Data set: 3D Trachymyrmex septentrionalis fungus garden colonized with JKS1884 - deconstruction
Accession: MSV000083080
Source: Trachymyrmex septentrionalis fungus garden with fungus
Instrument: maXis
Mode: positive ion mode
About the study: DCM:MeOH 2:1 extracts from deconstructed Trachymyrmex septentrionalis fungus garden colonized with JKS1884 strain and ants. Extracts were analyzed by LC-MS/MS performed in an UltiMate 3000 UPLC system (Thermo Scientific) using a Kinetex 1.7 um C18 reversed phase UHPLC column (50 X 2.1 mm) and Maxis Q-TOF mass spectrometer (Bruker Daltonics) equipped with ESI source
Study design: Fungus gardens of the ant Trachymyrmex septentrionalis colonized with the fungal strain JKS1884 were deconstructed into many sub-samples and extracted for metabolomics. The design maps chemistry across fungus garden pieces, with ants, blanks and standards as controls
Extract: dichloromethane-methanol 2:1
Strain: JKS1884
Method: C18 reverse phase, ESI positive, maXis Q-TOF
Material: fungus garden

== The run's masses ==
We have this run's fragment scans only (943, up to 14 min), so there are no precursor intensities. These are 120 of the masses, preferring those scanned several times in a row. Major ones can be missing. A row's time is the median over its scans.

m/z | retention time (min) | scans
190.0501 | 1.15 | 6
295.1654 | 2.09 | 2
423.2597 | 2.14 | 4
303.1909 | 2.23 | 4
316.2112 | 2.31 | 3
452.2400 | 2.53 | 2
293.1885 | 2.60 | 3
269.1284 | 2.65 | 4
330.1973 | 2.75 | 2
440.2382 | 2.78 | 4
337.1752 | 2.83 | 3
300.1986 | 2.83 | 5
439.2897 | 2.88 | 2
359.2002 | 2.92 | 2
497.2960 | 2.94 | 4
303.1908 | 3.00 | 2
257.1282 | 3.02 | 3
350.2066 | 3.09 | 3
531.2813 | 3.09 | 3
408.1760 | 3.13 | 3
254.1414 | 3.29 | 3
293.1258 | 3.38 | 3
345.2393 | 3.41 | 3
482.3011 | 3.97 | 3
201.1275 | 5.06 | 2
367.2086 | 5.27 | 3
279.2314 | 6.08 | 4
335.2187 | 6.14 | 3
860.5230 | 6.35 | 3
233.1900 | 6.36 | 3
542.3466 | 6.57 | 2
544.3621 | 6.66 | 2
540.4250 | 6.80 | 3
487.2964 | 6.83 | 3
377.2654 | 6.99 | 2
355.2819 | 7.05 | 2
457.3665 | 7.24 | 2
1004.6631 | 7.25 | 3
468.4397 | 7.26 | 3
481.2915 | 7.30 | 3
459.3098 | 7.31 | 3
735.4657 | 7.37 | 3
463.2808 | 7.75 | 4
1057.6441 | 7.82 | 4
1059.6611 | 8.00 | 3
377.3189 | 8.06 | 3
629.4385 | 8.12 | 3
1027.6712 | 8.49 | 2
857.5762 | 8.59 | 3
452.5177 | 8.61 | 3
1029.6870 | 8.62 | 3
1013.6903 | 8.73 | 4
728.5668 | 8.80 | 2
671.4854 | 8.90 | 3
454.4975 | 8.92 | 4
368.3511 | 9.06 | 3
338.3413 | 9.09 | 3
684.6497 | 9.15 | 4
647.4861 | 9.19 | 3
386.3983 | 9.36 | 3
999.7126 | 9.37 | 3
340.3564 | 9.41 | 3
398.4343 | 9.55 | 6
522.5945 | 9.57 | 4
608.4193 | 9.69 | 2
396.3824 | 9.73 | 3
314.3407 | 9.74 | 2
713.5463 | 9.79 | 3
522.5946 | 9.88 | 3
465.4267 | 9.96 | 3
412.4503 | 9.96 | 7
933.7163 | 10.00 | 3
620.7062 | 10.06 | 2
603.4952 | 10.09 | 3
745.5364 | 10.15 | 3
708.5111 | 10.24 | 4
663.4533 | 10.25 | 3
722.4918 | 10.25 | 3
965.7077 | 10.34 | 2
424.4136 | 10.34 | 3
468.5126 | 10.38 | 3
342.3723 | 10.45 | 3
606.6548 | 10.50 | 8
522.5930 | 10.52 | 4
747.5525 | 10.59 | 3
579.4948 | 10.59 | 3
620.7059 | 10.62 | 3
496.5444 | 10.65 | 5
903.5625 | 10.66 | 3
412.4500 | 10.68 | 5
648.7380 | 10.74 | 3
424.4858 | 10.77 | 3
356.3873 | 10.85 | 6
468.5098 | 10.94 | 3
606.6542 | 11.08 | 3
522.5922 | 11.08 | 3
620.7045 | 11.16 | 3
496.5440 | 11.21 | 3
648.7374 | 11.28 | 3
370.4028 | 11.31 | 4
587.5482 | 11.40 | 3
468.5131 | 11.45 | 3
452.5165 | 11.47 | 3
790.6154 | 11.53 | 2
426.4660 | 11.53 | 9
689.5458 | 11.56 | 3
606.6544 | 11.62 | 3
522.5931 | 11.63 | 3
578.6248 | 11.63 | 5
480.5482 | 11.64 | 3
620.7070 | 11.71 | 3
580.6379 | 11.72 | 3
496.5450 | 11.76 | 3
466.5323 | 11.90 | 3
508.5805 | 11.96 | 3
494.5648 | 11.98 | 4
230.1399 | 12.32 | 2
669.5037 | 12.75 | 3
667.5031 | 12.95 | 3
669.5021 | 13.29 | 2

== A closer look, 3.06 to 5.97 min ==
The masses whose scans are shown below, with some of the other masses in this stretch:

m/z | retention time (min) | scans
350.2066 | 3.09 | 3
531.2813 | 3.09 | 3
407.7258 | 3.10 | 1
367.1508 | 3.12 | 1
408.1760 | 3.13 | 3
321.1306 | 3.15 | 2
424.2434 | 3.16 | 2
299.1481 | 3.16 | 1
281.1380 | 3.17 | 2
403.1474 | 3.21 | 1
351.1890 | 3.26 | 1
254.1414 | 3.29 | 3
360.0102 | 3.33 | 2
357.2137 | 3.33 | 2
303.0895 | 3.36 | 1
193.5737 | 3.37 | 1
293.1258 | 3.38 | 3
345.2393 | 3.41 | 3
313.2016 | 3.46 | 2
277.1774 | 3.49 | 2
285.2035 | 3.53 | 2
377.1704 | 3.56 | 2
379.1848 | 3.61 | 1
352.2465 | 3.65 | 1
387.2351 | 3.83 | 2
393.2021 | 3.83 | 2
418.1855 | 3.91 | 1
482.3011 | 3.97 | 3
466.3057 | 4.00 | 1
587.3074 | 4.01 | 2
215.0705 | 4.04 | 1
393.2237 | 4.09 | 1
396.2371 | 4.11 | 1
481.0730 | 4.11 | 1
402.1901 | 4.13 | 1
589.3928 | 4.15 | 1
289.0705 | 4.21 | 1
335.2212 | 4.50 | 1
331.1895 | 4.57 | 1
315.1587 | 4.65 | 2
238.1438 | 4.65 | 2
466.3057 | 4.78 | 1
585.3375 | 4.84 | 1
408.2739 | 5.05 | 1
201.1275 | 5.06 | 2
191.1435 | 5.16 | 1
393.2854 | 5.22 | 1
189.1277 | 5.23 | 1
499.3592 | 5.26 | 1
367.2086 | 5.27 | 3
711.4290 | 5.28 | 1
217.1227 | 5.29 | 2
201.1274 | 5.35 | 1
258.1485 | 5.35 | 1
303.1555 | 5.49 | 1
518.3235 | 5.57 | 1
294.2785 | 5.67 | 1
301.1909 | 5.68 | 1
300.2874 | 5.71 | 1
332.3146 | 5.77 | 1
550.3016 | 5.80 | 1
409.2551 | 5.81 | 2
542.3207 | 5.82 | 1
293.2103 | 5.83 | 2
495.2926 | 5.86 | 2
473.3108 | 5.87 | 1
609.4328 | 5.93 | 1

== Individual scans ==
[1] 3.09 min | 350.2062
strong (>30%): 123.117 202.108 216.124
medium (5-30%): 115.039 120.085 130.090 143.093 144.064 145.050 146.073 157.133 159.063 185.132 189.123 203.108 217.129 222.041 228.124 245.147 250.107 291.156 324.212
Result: Tentative composition C18H28N3O4+. This scan alone may not settle the call.
Peak assignments:
250.107 C13H16NO4+
228.124 C11H18NO4+
216.124 C10H18NO4+
203.108 C13H15O2+
202.108 C9H16NO4+
145.050 C6H9O4+
123.117 C9H15+
115.039 C5H7O3+

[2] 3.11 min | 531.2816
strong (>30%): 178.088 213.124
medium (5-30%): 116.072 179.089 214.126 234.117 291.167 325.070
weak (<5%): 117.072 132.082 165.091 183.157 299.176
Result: Ion C27H39N4O7+, likely [M+H]+ of C27H38N4O7; structure open.
Peak assignments:
291.167 C11H23N4O5+
213.124 C10H17N2O3+
178.088 C10H12NO2+

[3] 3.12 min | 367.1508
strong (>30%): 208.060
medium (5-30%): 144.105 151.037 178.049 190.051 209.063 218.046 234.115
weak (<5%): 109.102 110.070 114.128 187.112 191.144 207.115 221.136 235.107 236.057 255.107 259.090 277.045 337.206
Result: No confident formula. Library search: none.

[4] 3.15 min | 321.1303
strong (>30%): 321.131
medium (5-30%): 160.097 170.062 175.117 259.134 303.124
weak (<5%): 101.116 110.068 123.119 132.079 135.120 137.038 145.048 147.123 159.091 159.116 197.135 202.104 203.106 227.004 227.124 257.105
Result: Tentative composition C15H22NaO6+.

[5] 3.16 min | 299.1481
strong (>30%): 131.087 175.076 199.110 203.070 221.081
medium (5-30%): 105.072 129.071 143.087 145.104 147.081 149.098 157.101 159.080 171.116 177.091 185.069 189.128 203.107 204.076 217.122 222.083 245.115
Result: Level 2: Hydroheptilidic-acid | C15H22O6 | [M+H]+ | CC(C)C1CCC2(O)COC(=O)C2C1C=C(CO)C(=O)O.
Peak assignments:
221.081 C12H13O4+
217.122 C14H17O2+
203.070 C12H11O3+
189.128 C13H17O+
177.091 C11H13O2+
157.101 C12H13+
147.081 C10H11O+
131.087 C10H11+
129.071 C10H9+

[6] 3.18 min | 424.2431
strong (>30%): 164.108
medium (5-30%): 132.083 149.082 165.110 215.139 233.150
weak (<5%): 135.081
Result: Ion C21H34N3O6+, likely [M+H]+ of C21H33N3O6; structure open.
Peak assignments:
233.150 C10H21N2O4+
215.139 C10H19N2O3+
164.108 C10H14NO+
149.082 C6H13O4+
135.081 C9H11O+

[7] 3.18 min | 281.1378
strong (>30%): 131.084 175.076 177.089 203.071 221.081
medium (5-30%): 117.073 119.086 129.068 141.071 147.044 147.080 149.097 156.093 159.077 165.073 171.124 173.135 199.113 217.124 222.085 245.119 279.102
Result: Appears at about the same time as scan 5, and together they fit one molecule, C15H22O6, as [M+H]+ there and [M+H-H2O]+ here. That would make the ion C15H21O5+.
Peak assignments:
245.119 C15H17O3+ (loss of 2 H2O)
221.081 C12H13O4+ (loss of C3H8O)
217.124 C14H17O2+ (loss of CH2O2 + H2O)
203.071 C12H11O3+
199.113 C14H15O+
175.076 C11H11O2+
156.093 C12H12+•
149.097 C10H13O+
147.044 C9H7O2+
141.071 C11H9+
119.086 C9H11+
Chance of each structure for C15H20O5 [M+H]+:
Koningic acid, CC(C)C1CCC2(CO2)C2C(=O)OCC(C(=O)O)=CC12 0.14
CC(C)C1CCC2=C(C(=O)OC2)C1C=C(CO)C(=O)O 0.11
none of these 0.75

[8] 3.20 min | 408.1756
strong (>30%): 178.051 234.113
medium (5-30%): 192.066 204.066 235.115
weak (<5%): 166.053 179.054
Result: Ion C19H26N3O7+, likely [M+H]+ of C19H25N3O7; structure open.
Peak assignments:
234.113 C13H16NO3+
204.066 C11H10NO3+
192.066 C10H10NO3+
178.051 C9H8NO3+
Chance of each structure for C19H25N3O7 [M+H]+:
CC(C)CC(C(=O)NC(CCC(N)=O)C(=O)O)N1Cc2c(O)cc(O)cc2C1=O (in silico) 0.12
CCC(C)C(C(=O)NC(CCC(N)=O)C(=O)O)N1Cc2c(O)cc(O)cc2C1=O (in silico) 0.03
none of these 0.85

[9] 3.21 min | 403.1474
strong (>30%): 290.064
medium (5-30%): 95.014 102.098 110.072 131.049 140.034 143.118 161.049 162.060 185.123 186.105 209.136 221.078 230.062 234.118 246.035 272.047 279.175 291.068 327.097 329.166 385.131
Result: Tentative composition C21H24FN2O3S+. This scan alone may not settle the call.
Peak assignments:
329.166 C19H22FN2O2+ (loss of C2H2OS)
327.097 C18H16FN2OS+ (loss of C3H8O2)
246.035 C13H10O3S+•
230.062 C13H9FNO2+
221.078 C16H10F+
209.136 C13H21S+
162.060 C6H12NO2S+
143.118 C7H15N2O+
140.034 C6H6NO3+
131.049 C9H7O+
95.014 C2H4FO3+
Chance of each structure for C21H23FN2O3S [M+H]+:
O=C(C1Cc2ccccc2CN1S(=O)(=O)c1ccc(F)cc1)N1CCCCC1 0.32
none of these 0.68

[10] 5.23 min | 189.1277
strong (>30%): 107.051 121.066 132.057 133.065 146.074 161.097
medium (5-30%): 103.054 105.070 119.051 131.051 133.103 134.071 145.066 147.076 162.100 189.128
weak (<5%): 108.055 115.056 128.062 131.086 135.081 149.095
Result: Tentative composition C13H17O+. The call may need more than this one scan. Some main peaks are unassigned, so the spectrum may be mixed.

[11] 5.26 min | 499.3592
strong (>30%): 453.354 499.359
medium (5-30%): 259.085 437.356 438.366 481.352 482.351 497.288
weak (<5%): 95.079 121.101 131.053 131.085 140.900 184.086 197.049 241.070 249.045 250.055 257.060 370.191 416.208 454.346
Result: Tentative composition C26H52NaO7+. This scan alone may not settle the call.

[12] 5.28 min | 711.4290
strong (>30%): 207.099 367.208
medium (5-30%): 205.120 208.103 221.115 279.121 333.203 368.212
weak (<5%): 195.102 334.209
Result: Tentative composition C36H64NaO12+.
Peak assignments:
333.203 C18H30NaO4+
279.121 C13H20NaO5+
221.115 C11H18NaO3+
207.099 C10H16NaO3+
205.120 C11H18NaO2+

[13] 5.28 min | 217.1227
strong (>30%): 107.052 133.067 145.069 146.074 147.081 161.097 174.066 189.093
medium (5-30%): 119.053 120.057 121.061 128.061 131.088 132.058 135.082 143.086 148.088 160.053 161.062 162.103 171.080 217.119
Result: Ion formula C14H17O2+; adduct and structure open. This scan alone may not settle the call.

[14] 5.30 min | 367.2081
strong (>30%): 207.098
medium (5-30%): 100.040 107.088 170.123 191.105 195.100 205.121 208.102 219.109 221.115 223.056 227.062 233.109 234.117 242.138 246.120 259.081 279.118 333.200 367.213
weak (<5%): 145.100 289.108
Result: Ion formula C18H32NaO6+; adduct and structure open. This scan alone may not settle the call.

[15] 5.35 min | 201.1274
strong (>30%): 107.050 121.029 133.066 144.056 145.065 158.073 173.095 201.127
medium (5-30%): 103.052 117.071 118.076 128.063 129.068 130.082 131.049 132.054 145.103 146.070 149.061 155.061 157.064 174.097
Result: Mass differences fit C4H8 to 145.065, C5H8 to 133.066. By mass alone: 107.050 C7H7O+. No confident formula. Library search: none.

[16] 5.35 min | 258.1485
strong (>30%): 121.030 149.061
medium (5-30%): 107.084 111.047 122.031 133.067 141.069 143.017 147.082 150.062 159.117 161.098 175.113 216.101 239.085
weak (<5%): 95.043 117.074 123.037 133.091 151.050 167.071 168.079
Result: Tentative composition C16H20NO2+. This ion alone may not settle the call.

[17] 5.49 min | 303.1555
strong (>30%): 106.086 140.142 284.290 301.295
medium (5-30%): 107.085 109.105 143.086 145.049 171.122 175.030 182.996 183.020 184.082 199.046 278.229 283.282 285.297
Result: Tentative composition C16H24NaO4+. This scan alone may not settle the call.

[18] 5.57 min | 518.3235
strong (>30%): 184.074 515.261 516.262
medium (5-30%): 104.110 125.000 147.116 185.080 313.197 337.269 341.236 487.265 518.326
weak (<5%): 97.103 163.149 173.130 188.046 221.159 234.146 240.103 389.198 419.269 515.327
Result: Tentative composition C26H49NO7P+. Some main peaks are unassigned, so the spectrum may be mixed.

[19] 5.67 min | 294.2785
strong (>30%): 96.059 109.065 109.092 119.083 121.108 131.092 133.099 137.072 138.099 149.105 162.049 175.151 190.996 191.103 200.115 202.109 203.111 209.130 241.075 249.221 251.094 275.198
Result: Tentative composition C19H36NO+. This scan alone may not settle the call.

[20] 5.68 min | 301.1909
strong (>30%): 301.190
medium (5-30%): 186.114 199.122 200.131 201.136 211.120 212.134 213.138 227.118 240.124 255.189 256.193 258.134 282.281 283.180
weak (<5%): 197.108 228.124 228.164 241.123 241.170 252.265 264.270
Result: No confident formula. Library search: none.

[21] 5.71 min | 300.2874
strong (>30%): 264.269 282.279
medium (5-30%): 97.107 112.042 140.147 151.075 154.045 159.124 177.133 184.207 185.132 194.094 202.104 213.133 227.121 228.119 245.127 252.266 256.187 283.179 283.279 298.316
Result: Tentative composition C18H38NO2+. This scan alone may not settle the call.

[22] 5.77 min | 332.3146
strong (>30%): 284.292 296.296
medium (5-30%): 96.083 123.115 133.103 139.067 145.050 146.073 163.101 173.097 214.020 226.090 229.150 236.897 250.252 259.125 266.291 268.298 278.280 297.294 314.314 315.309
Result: Ion formula C19H42NO3+; adduct and structure open. This scan alone may not settle the call.

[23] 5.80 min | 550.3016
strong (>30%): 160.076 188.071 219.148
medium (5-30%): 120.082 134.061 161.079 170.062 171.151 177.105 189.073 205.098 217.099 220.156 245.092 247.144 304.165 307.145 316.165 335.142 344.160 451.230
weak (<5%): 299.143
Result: Ion C30H40N5O5+, likely [M+H]+ of C30H39N5O5; structure open.
Peak assignments:
344.160 C18H22N3O4+
335.142 C20H19N2O3+
316.165 C17H22N3O3+
307.145 C19H19N2O2+
304.165 C16H22N3O3+
299.143 C22H19O+
247.144 C14H19N2O2+
245.092 C13H13N2O3+
205.098 C11H13N2O2+
188.071 C11H10NO2+
160.076 C10H10NO+
134.061 C8H8NO+
120.082 C8H10N+

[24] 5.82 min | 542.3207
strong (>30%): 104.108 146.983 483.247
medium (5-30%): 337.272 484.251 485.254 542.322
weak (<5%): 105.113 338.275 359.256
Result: Ion formula C26H50NNaO7P+; adduct and structure open.

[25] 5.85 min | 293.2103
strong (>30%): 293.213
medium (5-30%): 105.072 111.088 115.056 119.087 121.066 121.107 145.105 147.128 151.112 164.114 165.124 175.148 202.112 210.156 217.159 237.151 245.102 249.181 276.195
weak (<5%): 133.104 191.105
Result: Tentative composition C18H29O3+.

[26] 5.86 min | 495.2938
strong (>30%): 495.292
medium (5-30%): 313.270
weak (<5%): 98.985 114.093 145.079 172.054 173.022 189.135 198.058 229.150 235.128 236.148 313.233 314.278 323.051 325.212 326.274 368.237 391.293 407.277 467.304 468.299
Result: Tentative composition C26H40N4NaO4+. This ion alone may not settle the call.

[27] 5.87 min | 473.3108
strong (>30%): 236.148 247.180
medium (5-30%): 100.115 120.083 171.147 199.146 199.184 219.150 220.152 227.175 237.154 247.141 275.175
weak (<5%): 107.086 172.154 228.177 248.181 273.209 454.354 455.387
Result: Tentative composition C26H41N4O4+. This scan alone may not settle the call.
Peak assignments:
275.175 C16H23N2O2+
273.209 C16H25N4+
247.180 C15H23N2O+
247.141 C9H19N4O4+
227.175 C12H23N2O2+
219.150 C13H19N2O+

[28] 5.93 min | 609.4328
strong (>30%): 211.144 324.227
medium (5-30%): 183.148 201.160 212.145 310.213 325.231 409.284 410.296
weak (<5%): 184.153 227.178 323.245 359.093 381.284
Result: Ion C31H57N6O6+, likely [M+H]+ of C31H56N6O6; structure open.
Peak assignments:
410.296 C17H40N5O6+
310.213 C16H28N3O3+
211.144 C11H19N2O2+
201.160 C10H21N2O2+
Chance of each structure for C31H56N6O6 [M+H]+:
CCC(C)C(NC(=O)C1CCCN1)C(=O)NC(CC(C)C)C(=O)NC(C)(C)C(=O)N1CCCC1C(=O)NC(CO)C(C)C 0.12
none of these 0.88

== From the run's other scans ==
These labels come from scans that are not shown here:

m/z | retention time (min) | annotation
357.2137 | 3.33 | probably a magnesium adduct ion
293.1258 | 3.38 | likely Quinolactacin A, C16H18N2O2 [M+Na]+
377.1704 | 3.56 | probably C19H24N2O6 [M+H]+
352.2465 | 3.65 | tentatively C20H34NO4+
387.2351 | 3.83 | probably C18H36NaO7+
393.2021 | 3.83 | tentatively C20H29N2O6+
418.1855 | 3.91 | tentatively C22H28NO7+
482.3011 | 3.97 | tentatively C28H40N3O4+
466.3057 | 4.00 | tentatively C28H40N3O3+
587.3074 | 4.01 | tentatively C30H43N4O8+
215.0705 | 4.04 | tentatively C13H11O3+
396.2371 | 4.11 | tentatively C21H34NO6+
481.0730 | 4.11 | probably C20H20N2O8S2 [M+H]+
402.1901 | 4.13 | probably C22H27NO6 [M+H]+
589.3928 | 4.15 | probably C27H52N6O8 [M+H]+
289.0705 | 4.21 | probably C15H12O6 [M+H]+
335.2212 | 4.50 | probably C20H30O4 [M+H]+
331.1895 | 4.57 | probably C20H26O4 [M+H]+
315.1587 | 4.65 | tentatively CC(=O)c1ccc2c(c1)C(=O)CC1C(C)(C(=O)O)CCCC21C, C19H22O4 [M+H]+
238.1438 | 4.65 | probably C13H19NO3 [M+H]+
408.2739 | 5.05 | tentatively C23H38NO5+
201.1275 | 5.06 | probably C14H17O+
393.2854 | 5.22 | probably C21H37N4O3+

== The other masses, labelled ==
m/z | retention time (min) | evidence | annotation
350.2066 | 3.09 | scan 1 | tentatively C18H28N3O4+
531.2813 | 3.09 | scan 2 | probably C27H38N4O7 [M+H]+
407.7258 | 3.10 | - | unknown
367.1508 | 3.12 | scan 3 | unknown
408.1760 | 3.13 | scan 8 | probably C19H25N3O7 [M+H]+
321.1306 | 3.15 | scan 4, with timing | probably [M+Na]+ of the molecule that gives 299.1481 (putatively Hydroheptilidic-acid)
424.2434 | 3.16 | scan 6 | probably C21H33N3O6 [M+H]+
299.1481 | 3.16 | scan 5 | putatively Hydroheptilidic-acid, C15H22O6 [M+H]+
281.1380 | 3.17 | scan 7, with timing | probably [M+H-H2O]+ of the molecule that gives 299.1481 (putatively Hydroheptilidic-acid)
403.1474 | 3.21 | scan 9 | tentatively C21H24FN2O3S+
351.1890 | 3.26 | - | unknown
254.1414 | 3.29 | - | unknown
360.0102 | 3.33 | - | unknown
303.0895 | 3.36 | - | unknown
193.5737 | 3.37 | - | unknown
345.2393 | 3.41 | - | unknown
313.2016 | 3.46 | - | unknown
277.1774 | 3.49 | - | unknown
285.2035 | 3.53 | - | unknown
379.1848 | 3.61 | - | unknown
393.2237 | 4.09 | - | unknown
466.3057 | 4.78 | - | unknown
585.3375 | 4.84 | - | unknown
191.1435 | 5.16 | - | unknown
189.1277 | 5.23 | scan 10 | tentatively C13H17O+ (the spectrum may be mixed)
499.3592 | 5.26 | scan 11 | tentatively C26H52NaO7+
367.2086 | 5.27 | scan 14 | probably C18H32NaO6+
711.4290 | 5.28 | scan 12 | tentatively C36H64NaO12+
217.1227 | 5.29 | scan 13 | probably C14H17O2+
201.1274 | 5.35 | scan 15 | unknown
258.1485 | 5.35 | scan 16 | tentatively C16H20NO2+
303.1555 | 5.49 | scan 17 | tentatively C16H24NaO4+
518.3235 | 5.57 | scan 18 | tentatively C26H49NO7P+ (the spectrum may be mixed)
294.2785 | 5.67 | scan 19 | tentatively C19H36NO+
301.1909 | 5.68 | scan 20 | unknown
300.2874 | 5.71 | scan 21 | tentatively C18H38NO2+
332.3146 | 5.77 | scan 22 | probably C19H42NO3+
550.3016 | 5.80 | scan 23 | probably C30H39N5O5 [M+H]+
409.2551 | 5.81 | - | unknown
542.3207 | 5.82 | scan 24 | probably C26H50NNaO7P+
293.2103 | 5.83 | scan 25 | tentatively C18H29O3+
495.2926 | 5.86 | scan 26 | tentatively C26H40N4NaO4+
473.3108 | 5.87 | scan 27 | tentatively C26H41N4O4+
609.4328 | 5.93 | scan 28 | probably C31H56N6O6 [M+H]+

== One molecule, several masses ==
- At 3.16 min, 3 masses probably come from one molecule, putatively Hydroheptilidic-acid (C15H22O6): 299.1481 [M+H]+, 321.1306 [M+Na]+ and 281.1380 [M+H-H2O]+.